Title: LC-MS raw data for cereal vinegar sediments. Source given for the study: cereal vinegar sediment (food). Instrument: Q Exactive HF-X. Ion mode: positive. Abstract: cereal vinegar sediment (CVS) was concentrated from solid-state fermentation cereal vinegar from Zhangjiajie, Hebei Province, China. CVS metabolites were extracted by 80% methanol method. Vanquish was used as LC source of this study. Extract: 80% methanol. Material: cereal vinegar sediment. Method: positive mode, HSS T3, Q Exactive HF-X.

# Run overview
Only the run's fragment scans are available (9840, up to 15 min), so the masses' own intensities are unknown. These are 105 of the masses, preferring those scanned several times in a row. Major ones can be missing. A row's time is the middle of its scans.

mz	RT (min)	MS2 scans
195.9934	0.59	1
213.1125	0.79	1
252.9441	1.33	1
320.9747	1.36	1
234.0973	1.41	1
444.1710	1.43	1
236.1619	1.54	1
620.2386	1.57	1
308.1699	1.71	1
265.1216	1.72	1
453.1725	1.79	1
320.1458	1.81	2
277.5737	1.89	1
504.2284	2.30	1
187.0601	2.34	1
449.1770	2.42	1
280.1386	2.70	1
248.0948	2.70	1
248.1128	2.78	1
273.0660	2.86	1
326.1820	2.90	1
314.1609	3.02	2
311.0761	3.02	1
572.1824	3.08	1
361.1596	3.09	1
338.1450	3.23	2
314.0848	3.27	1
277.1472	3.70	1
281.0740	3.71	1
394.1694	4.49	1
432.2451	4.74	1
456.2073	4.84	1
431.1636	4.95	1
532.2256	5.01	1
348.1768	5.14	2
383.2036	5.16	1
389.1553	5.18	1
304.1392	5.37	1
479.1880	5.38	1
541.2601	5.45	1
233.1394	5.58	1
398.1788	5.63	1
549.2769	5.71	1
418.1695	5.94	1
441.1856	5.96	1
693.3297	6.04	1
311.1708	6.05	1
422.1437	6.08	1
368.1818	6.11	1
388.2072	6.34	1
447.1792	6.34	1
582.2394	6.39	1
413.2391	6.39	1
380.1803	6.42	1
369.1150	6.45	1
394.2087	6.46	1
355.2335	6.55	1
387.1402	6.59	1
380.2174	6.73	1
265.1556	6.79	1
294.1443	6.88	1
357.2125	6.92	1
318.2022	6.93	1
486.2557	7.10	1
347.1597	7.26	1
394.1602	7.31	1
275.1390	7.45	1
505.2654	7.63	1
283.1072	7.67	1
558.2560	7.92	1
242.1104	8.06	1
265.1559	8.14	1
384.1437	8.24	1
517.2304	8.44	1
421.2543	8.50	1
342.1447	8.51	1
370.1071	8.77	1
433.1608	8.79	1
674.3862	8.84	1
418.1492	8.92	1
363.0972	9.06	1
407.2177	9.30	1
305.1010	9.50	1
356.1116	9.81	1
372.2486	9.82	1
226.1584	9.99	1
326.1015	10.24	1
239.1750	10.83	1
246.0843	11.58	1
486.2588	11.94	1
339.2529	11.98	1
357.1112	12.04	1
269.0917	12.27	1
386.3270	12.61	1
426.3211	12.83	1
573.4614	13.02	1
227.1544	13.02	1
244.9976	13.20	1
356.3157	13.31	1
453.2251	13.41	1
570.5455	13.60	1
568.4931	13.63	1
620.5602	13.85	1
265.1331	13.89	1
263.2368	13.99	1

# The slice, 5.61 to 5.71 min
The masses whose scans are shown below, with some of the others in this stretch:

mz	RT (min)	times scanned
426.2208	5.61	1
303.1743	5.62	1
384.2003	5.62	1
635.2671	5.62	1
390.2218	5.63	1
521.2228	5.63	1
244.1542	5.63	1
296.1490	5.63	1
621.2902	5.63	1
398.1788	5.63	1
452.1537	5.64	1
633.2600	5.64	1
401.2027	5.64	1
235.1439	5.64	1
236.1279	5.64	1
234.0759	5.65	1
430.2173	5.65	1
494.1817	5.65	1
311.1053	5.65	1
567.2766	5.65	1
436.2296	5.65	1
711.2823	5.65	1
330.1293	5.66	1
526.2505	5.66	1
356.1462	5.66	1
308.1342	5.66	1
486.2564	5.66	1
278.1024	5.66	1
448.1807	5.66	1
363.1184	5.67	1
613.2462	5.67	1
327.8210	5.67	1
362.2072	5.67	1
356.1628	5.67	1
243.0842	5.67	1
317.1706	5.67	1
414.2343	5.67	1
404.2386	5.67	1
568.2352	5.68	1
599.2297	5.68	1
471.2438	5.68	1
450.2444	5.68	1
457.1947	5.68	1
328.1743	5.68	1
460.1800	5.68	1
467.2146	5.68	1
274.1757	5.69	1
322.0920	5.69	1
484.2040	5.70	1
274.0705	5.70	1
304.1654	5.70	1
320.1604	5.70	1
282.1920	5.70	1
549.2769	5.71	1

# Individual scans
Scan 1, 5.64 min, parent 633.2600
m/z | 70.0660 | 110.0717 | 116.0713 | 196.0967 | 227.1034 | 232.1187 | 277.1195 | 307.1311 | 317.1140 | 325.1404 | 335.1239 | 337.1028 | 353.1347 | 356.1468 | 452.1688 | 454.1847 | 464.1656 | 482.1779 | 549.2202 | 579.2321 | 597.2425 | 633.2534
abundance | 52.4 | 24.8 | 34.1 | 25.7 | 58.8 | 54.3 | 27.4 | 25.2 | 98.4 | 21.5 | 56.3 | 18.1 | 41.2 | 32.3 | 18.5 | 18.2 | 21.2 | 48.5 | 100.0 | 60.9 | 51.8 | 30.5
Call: Neutral losses: 2 H2O to 597.2425, 3 H2O to 579.2321. Fragments with one fitting formula: 116.0713 C5H10NO2+, 110.0717 C5H8N3+, 70.0660 C4H8N+. Commonly read as 110.0717 (histidine immonium), 70.0660 (proline immonium), though other structures fit.

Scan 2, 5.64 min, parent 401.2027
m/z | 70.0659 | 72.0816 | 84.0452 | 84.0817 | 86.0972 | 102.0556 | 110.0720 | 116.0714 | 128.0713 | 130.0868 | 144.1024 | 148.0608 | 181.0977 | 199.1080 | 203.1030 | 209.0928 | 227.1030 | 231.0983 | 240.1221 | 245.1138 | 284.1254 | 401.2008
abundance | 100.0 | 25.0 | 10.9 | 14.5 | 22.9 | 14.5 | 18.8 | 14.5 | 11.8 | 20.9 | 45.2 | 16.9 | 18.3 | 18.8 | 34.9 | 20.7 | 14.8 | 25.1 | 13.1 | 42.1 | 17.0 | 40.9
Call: C17H29N4O7+; most likely C17H28N4O7 as [M+H]+. No structure assigned.

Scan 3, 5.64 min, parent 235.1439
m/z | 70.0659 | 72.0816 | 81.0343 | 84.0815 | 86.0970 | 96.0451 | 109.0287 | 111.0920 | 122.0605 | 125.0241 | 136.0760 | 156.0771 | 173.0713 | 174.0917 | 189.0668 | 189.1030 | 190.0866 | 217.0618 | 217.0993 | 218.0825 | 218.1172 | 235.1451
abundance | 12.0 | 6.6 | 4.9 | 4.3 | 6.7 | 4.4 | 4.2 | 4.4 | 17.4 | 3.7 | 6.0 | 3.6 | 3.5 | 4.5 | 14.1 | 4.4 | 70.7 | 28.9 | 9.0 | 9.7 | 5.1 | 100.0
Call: Neutral losses: C2H7N to 190.0866. Ion formula probably C13H19N2O2+.

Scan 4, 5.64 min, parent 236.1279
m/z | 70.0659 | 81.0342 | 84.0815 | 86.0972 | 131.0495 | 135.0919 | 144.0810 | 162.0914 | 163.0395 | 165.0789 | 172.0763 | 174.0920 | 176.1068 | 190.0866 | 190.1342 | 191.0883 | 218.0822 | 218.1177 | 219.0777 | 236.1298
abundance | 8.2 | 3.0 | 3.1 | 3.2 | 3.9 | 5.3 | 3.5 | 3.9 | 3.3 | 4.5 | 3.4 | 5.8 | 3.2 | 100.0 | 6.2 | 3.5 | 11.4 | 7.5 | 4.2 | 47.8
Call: C13H18NO3+; most likely C13H17NO3 as [M+H]+. No structure assigned.

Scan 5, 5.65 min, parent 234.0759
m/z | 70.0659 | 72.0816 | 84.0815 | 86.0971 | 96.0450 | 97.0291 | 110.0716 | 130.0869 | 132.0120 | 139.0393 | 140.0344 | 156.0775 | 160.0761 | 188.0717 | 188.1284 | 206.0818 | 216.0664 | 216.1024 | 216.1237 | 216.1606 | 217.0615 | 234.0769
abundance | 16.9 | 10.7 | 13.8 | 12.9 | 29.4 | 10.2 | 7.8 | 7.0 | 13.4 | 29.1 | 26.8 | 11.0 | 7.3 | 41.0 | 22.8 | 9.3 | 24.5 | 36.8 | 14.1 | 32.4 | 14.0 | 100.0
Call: Neutral losses: H2O to 216.0664, CO to 206.0818, CH2O2 to 188.0717, C2H2O3 to 160.0761. Ion formula probably C12H12NO4+.

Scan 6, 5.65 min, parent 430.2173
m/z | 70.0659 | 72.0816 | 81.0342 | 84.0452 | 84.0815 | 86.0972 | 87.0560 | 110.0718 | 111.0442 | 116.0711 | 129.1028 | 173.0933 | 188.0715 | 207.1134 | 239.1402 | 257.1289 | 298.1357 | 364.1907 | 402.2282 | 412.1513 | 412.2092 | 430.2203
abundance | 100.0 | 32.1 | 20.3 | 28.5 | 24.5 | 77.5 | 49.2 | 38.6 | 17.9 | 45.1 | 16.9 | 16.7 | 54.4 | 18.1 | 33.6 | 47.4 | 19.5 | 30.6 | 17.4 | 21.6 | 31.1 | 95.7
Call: Neutral losses: H2O to 412.2092. Fragments with one fitting formula: 116.0711 C5H10NO2+, 110.0718 C5H8N3+, 87.0560 C3H7N2O+, 86.0972 C5H12N+, 70.0659 C4H8N+. Commonly read as 110.0718 (histidine immonium), 86.0972 (leucine or isoleucine immonium), 70.0659 (proline immonium), though other structures fit. Candidate ion formulas, none certain: C19H32N3O8+ 0.18.

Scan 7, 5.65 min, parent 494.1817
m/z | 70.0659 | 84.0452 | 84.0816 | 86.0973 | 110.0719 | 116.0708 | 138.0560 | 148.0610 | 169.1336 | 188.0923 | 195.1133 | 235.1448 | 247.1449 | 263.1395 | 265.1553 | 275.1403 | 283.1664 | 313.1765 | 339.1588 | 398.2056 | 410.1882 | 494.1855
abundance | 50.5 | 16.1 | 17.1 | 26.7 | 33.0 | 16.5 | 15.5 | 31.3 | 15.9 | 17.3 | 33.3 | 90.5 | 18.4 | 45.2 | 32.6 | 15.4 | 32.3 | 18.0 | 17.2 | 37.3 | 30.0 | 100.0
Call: Fragments with one fitting formula: 148.0610 C5H10NO4+, 110.0719 C5H8N3+, 86.0973 C5H12N+, 84.0816 C5H10N+, 70.0659 C4H8N+. Commonly read as 110.0719 (histidine immonium), 86.0973 (leucine or isoleucine immonium), 84.0816 (lysine or pipecolate immonium), though other structures fit.

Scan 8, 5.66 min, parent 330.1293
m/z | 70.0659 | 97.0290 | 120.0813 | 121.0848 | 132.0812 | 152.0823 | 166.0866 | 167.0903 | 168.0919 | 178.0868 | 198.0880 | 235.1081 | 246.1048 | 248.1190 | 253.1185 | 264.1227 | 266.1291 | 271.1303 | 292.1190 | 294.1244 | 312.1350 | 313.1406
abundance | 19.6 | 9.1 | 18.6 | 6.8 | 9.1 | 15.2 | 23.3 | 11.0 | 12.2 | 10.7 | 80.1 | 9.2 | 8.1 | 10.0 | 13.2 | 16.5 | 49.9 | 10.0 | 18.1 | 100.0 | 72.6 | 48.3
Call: Neutral losses: C5H8O4 to 198.0880. Fragments with one fitting formula: 152.0823 C7H10N3O+, 132.0812 C9H10N+, 120.0813 C8H10N+, 97.0290 C5H5O2+, 70.0659 C4H8N+. Commonly read as 120.0813 (phenylalanine immonium), 70.0659 (proline immonium), though other structures fit.

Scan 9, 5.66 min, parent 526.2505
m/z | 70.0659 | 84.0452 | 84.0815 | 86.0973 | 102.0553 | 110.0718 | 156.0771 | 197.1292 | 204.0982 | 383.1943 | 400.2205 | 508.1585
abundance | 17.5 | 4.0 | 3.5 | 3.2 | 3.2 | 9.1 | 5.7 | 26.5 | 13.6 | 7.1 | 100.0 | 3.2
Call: Fragments with one fitting formula: 156.0771 C6H10N3O2+, 110.0718 C5H8N3+, 70.0659 C4H8N+. Commonly read as 70.0659 (proline immonium), though other structures fit. Candidate ion formulas, none certain: C23H36N5O9+ 0.29.

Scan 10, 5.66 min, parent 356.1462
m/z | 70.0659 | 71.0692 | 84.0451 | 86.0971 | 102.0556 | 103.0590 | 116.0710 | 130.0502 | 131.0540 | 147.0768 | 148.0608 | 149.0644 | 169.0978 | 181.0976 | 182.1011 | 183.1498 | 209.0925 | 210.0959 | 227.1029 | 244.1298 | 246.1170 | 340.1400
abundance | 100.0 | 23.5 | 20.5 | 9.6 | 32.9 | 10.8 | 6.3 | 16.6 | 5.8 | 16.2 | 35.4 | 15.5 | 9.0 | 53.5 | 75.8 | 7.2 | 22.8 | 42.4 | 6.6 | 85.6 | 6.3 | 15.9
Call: Ion formula probably C15H22N3O7+. May be an in-source fragment.

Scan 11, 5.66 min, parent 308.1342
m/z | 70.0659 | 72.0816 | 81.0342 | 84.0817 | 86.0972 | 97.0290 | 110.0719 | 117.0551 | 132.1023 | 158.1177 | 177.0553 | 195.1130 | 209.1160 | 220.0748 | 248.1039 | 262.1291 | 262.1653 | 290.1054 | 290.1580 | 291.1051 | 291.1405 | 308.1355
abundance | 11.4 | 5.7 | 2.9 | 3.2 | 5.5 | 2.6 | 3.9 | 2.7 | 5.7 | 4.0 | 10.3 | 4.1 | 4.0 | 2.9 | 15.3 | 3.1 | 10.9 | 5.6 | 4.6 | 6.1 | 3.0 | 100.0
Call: Neutral losses: CH2O2 to 262.1291, C6H8O6 to 132.1023. Fragments with one fitting formula: 132.1023 C6H14NO2+, 110.0719 C5H8N3+, 86.0972 C5H12N+, 72.0816 C4H10N+, 70.0659 C4H8N+. Commonly read as 110.0719 (histidine immonium), 86.0972 (leucine or isoleucine immonium), 70.0659 (proline immonium), though other structures fit.

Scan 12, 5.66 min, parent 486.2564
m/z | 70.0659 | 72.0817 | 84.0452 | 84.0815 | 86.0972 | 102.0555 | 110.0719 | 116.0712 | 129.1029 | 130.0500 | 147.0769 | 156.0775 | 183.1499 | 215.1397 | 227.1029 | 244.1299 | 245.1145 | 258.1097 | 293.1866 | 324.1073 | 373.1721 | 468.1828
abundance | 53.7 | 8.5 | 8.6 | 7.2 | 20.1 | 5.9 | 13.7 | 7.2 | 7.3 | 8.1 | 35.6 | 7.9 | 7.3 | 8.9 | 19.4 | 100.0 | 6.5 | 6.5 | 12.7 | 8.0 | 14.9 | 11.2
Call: Assigned product ions: 244.1299 C10H18N3O4+, 147.0769 C5H11N2O3+, 86.0972 C5H12N+, 70.0659 C4H8N+. C21H36N5O8+; most likely C21H35N5O8 as [M+H]+. No structure assigned.

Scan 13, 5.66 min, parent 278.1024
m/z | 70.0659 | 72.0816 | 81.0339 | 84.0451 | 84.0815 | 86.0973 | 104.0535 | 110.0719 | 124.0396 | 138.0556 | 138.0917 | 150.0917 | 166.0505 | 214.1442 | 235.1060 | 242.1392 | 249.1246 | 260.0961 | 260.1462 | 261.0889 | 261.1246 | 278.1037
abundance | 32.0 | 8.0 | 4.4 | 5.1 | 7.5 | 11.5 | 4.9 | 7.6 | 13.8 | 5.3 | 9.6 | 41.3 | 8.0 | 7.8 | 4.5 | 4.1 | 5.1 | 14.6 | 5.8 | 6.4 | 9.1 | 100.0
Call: Ion formula probably C14H16NO5+. Another ion of the same compound would help confirm this.

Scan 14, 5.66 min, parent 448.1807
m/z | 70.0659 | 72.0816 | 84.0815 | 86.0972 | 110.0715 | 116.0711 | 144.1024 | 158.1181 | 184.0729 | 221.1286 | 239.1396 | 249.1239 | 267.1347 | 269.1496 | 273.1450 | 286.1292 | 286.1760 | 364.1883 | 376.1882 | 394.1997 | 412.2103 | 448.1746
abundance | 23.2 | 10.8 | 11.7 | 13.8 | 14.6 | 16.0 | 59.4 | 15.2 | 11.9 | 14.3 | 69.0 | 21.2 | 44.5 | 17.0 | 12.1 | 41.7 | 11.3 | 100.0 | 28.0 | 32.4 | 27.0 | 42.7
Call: Neutral losses: C6H10O5 to 286.1292. Ion formula probably C20H26N5O7+. The call may need more than this one scan.
Chance of each structure for C20H25N5O7 [M+H]+: NC(Cc1cnc[nH]1)C(=O)NC(Cc1ccc(O)cc1)C(=O)NC(CCC(=O)O)C(=O)O, p=0.30; other, p=0.70

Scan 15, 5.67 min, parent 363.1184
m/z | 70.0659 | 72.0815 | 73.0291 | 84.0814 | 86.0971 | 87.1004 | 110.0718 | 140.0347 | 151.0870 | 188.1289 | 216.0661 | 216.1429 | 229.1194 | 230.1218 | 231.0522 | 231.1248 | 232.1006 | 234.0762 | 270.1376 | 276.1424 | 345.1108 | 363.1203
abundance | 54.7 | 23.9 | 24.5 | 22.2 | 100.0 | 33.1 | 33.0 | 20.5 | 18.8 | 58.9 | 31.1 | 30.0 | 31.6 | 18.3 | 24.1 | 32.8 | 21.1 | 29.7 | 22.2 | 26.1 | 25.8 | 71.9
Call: Neutral losses: C5H7NO3 to 234.0762. Ion formula probably C17H19N2O7+.

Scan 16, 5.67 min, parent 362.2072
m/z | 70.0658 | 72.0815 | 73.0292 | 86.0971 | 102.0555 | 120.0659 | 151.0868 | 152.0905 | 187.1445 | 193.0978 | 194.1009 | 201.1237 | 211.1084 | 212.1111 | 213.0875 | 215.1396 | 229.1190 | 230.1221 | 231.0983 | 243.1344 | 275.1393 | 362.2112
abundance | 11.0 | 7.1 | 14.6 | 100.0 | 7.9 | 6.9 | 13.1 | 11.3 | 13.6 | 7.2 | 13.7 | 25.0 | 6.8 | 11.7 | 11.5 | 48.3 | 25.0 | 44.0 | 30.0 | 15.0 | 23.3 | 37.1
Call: Ion formula probably C19H28N3O4+.

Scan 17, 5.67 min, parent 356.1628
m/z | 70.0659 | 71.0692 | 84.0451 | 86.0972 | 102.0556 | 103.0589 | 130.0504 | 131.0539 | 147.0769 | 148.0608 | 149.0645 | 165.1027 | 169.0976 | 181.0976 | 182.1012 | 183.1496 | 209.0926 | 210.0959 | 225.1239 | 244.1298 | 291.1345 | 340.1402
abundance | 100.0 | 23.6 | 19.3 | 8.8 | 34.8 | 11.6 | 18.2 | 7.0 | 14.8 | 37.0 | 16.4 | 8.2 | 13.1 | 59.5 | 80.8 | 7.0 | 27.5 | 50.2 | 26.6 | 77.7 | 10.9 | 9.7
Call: Fragments with one fitting formula: 147.0769 C5H11N2O3+, 130.0504 C5H8NO3+, 102.0556 C4H8NO2+, 84.0451 C4H6NO+, 70.0659 C4H8N+. Commonly read as 84.0451 (glutamate or glutamine fragment), 70.0659 (proline immonium), though other structures fit.

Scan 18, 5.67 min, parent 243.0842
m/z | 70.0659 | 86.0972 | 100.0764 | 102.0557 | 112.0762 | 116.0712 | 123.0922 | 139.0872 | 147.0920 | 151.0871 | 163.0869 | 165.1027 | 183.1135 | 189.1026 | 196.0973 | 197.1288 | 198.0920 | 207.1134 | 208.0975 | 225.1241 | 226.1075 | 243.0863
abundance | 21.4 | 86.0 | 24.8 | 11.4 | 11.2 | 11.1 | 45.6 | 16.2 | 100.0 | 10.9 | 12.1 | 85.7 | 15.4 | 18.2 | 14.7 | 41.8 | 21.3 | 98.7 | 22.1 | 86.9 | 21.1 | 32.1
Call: Fragments with one fitting formula: 147.0920 C9H11N2+, 139.0872 C7H11N2O+, 123.0922 C7H11N2+, 100.0764 C5H10NO+, 70.0659 C4H8N+. Commonly read as 70.0659 (proline immonium), though other structures fit.

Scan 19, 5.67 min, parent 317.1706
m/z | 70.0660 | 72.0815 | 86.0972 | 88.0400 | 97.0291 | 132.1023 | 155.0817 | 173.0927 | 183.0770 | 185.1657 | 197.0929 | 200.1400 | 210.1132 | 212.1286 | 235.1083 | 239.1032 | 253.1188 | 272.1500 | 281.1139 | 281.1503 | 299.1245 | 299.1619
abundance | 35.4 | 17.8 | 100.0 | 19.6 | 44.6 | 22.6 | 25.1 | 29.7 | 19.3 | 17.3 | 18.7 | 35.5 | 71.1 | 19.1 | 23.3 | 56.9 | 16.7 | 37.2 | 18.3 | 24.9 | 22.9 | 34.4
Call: The ion is C14H25N2O6+.

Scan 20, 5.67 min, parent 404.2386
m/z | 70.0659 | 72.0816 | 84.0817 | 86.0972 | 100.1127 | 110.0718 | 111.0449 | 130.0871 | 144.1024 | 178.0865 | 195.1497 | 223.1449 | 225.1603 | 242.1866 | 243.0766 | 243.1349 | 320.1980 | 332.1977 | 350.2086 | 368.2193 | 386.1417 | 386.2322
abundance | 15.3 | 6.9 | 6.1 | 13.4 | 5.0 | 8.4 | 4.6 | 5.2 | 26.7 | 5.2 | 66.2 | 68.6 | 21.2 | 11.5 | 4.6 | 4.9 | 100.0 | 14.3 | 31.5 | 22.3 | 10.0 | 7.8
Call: Neutral losses: 2 H2O to 368.2193, 3 H2O to 350.2086, C6H10O5 to 242.1866. C18H34N3O7+; most likely C18H33N3O7 as [M+H]+. No structure assigned. Class: Carboxylic acids and derivatives.

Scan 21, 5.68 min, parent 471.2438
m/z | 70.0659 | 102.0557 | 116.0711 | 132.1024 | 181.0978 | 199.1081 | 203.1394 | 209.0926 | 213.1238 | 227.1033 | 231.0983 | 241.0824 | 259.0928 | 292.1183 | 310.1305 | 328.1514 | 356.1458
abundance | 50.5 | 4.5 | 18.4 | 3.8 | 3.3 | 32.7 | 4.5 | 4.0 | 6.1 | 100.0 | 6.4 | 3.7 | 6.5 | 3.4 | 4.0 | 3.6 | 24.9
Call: Fragments with one fitting formula: 116.0711 C5H10NO2+, 70.0659 C4H8N+. Commonly read as 70.0659 (proline immonium), though other structures fit.

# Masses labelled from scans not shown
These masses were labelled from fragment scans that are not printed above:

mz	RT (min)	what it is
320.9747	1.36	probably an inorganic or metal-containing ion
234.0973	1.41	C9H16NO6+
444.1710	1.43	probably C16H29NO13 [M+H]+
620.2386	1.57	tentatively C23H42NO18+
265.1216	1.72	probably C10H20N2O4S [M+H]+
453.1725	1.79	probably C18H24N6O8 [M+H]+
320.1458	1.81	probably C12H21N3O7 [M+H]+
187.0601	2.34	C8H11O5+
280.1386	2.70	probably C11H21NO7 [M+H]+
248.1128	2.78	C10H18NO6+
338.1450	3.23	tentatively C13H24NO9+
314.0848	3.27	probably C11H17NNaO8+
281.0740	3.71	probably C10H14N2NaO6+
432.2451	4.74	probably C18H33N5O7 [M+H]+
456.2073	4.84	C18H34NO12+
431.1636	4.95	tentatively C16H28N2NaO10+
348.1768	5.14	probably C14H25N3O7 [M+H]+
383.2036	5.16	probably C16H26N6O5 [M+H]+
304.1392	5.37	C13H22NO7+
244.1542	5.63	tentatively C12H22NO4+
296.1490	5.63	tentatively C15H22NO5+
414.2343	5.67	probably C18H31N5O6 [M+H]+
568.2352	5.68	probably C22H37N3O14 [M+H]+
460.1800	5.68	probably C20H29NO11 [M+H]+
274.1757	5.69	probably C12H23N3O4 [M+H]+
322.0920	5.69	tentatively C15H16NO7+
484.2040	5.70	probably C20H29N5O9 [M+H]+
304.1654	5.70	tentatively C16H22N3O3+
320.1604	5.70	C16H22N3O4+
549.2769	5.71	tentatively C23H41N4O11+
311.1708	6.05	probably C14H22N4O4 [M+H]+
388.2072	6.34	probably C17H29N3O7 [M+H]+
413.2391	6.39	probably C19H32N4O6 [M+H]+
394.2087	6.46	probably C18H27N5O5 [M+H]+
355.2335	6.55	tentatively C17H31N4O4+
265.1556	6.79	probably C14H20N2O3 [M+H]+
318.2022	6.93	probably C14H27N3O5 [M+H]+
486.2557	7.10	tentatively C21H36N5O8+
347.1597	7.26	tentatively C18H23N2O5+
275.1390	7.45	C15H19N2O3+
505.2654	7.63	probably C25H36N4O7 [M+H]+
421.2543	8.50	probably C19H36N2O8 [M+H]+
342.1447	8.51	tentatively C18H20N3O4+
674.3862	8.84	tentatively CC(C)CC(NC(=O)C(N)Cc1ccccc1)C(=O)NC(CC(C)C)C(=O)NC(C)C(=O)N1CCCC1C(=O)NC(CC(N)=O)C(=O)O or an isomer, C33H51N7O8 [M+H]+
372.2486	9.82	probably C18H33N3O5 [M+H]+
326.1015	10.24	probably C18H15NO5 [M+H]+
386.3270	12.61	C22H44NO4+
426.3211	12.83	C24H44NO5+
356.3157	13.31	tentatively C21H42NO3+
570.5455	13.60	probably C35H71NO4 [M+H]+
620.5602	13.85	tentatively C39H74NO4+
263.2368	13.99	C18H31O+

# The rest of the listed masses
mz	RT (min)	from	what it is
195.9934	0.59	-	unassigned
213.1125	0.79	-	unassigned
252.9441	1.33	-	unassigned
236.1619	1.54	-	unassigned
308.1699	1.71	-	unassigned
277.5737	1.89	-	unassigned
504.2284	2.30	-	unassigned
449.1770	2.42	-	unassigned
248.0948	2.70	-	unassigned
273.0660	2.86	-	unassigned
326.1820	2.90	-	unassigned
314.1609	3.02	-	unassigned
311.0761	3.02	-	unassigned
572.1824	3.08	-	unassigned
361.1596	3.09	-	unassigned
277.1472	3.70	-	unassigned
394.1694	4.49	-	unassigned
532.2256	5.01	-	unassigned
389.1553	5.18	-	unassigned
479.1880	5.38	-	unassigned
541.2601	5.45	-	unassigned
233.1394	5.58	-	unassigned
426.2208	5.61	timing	probably [M+Na]+ of the molecule that gives 404.2386 (C18H33N3O7)
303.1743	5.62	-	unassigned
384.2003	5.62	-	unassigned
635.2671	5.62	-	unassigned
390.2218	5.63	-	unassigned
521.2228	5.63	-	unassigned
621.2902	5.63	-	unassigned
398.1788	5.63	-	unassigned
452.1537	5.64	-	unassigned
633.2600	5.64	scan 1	unassigned
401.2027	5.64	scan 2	probably C17H28N4O7 [M+H]+
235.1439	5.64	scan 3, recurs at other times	tentatively C13H19N2O2+ (perhaps background, or a peak's tail)
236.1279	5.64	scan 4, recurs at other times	probably C13H17NO3 [M+H]+ (perhaps background, or a peak's tail)
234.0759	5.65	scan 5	tentatively C12H12NO4+
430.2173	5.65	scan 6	unassigned
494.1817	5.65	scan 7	unassigned
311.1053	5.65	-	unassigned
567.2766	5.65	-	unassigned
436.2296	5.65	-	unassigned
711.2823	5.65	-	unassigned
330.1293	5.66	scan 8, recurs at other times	unassigned (perhaps background, or a peak's tail)
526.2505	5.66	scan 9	unassigned
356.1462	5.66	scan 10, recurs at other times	tentatively C15H22N3O7+ (perhaps background, or a peak's tail)
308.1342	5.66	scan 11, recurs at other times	unassigned (perhaps background, or a peak's tail)
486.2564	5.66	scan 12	probably C21H35N5O8 [M+H]+
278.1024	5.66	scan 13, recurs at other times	tentatively C14H16NO5+ (perhaps background, or a peak's tail)
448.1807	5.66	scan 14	tentatively C20H26N5O7+
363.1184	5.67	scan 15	tentatively C17H19N2O7+
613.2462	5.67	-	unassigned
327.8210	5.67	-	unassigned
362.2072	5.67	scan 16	tentatively C19H28N3O4+
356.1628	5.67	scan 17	unassigned
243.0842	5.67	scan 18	unassigned
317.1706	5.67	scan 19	C14H25N2O6+
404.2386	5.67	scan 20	probably C18H33N3O7 [M+H]+
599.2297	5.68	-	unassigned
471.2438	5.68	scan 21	unassigned
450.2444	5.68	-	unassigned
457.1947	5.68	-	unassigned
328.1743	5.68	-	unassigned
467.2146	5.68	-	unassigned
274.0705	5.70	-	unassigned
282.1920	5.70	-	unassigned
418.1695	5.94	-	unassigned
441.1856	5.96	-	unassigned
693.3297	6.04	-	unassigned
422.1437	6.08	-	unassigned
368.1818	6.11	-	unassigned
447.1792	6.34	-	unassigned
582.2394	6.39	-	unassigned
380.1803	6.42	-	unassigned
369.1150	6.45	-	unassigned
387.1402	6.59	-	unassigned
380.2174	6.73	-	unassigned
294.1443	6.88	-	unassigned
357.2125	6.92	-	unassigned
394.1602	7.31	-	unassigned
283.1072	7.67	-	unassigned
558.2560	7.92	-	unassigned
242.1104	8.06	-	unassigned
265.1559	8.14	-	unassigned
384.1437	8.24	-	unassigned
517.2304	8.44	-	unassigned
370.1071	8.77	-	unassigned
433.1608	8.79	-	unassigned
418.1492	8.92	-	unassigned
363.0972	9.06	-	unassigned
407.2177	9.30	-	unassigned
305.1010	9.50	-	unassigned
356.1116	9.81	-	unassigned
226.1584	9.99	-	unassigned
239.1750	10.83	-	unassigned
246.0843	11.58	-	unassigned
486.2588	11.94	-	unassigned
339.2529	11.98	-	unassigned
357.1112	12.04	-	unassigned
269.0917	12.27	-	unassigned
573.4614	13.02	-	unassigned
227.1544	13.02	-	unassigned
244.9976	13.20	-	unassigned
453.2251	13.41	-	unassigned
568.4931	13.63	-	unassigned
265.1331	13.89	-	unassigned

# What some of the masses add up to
- At 5.67 min, 2 masses probably come from one molecule, C18H33N3O7: 404.2386 [M+H]+ and 426.2208 [M+Na]+.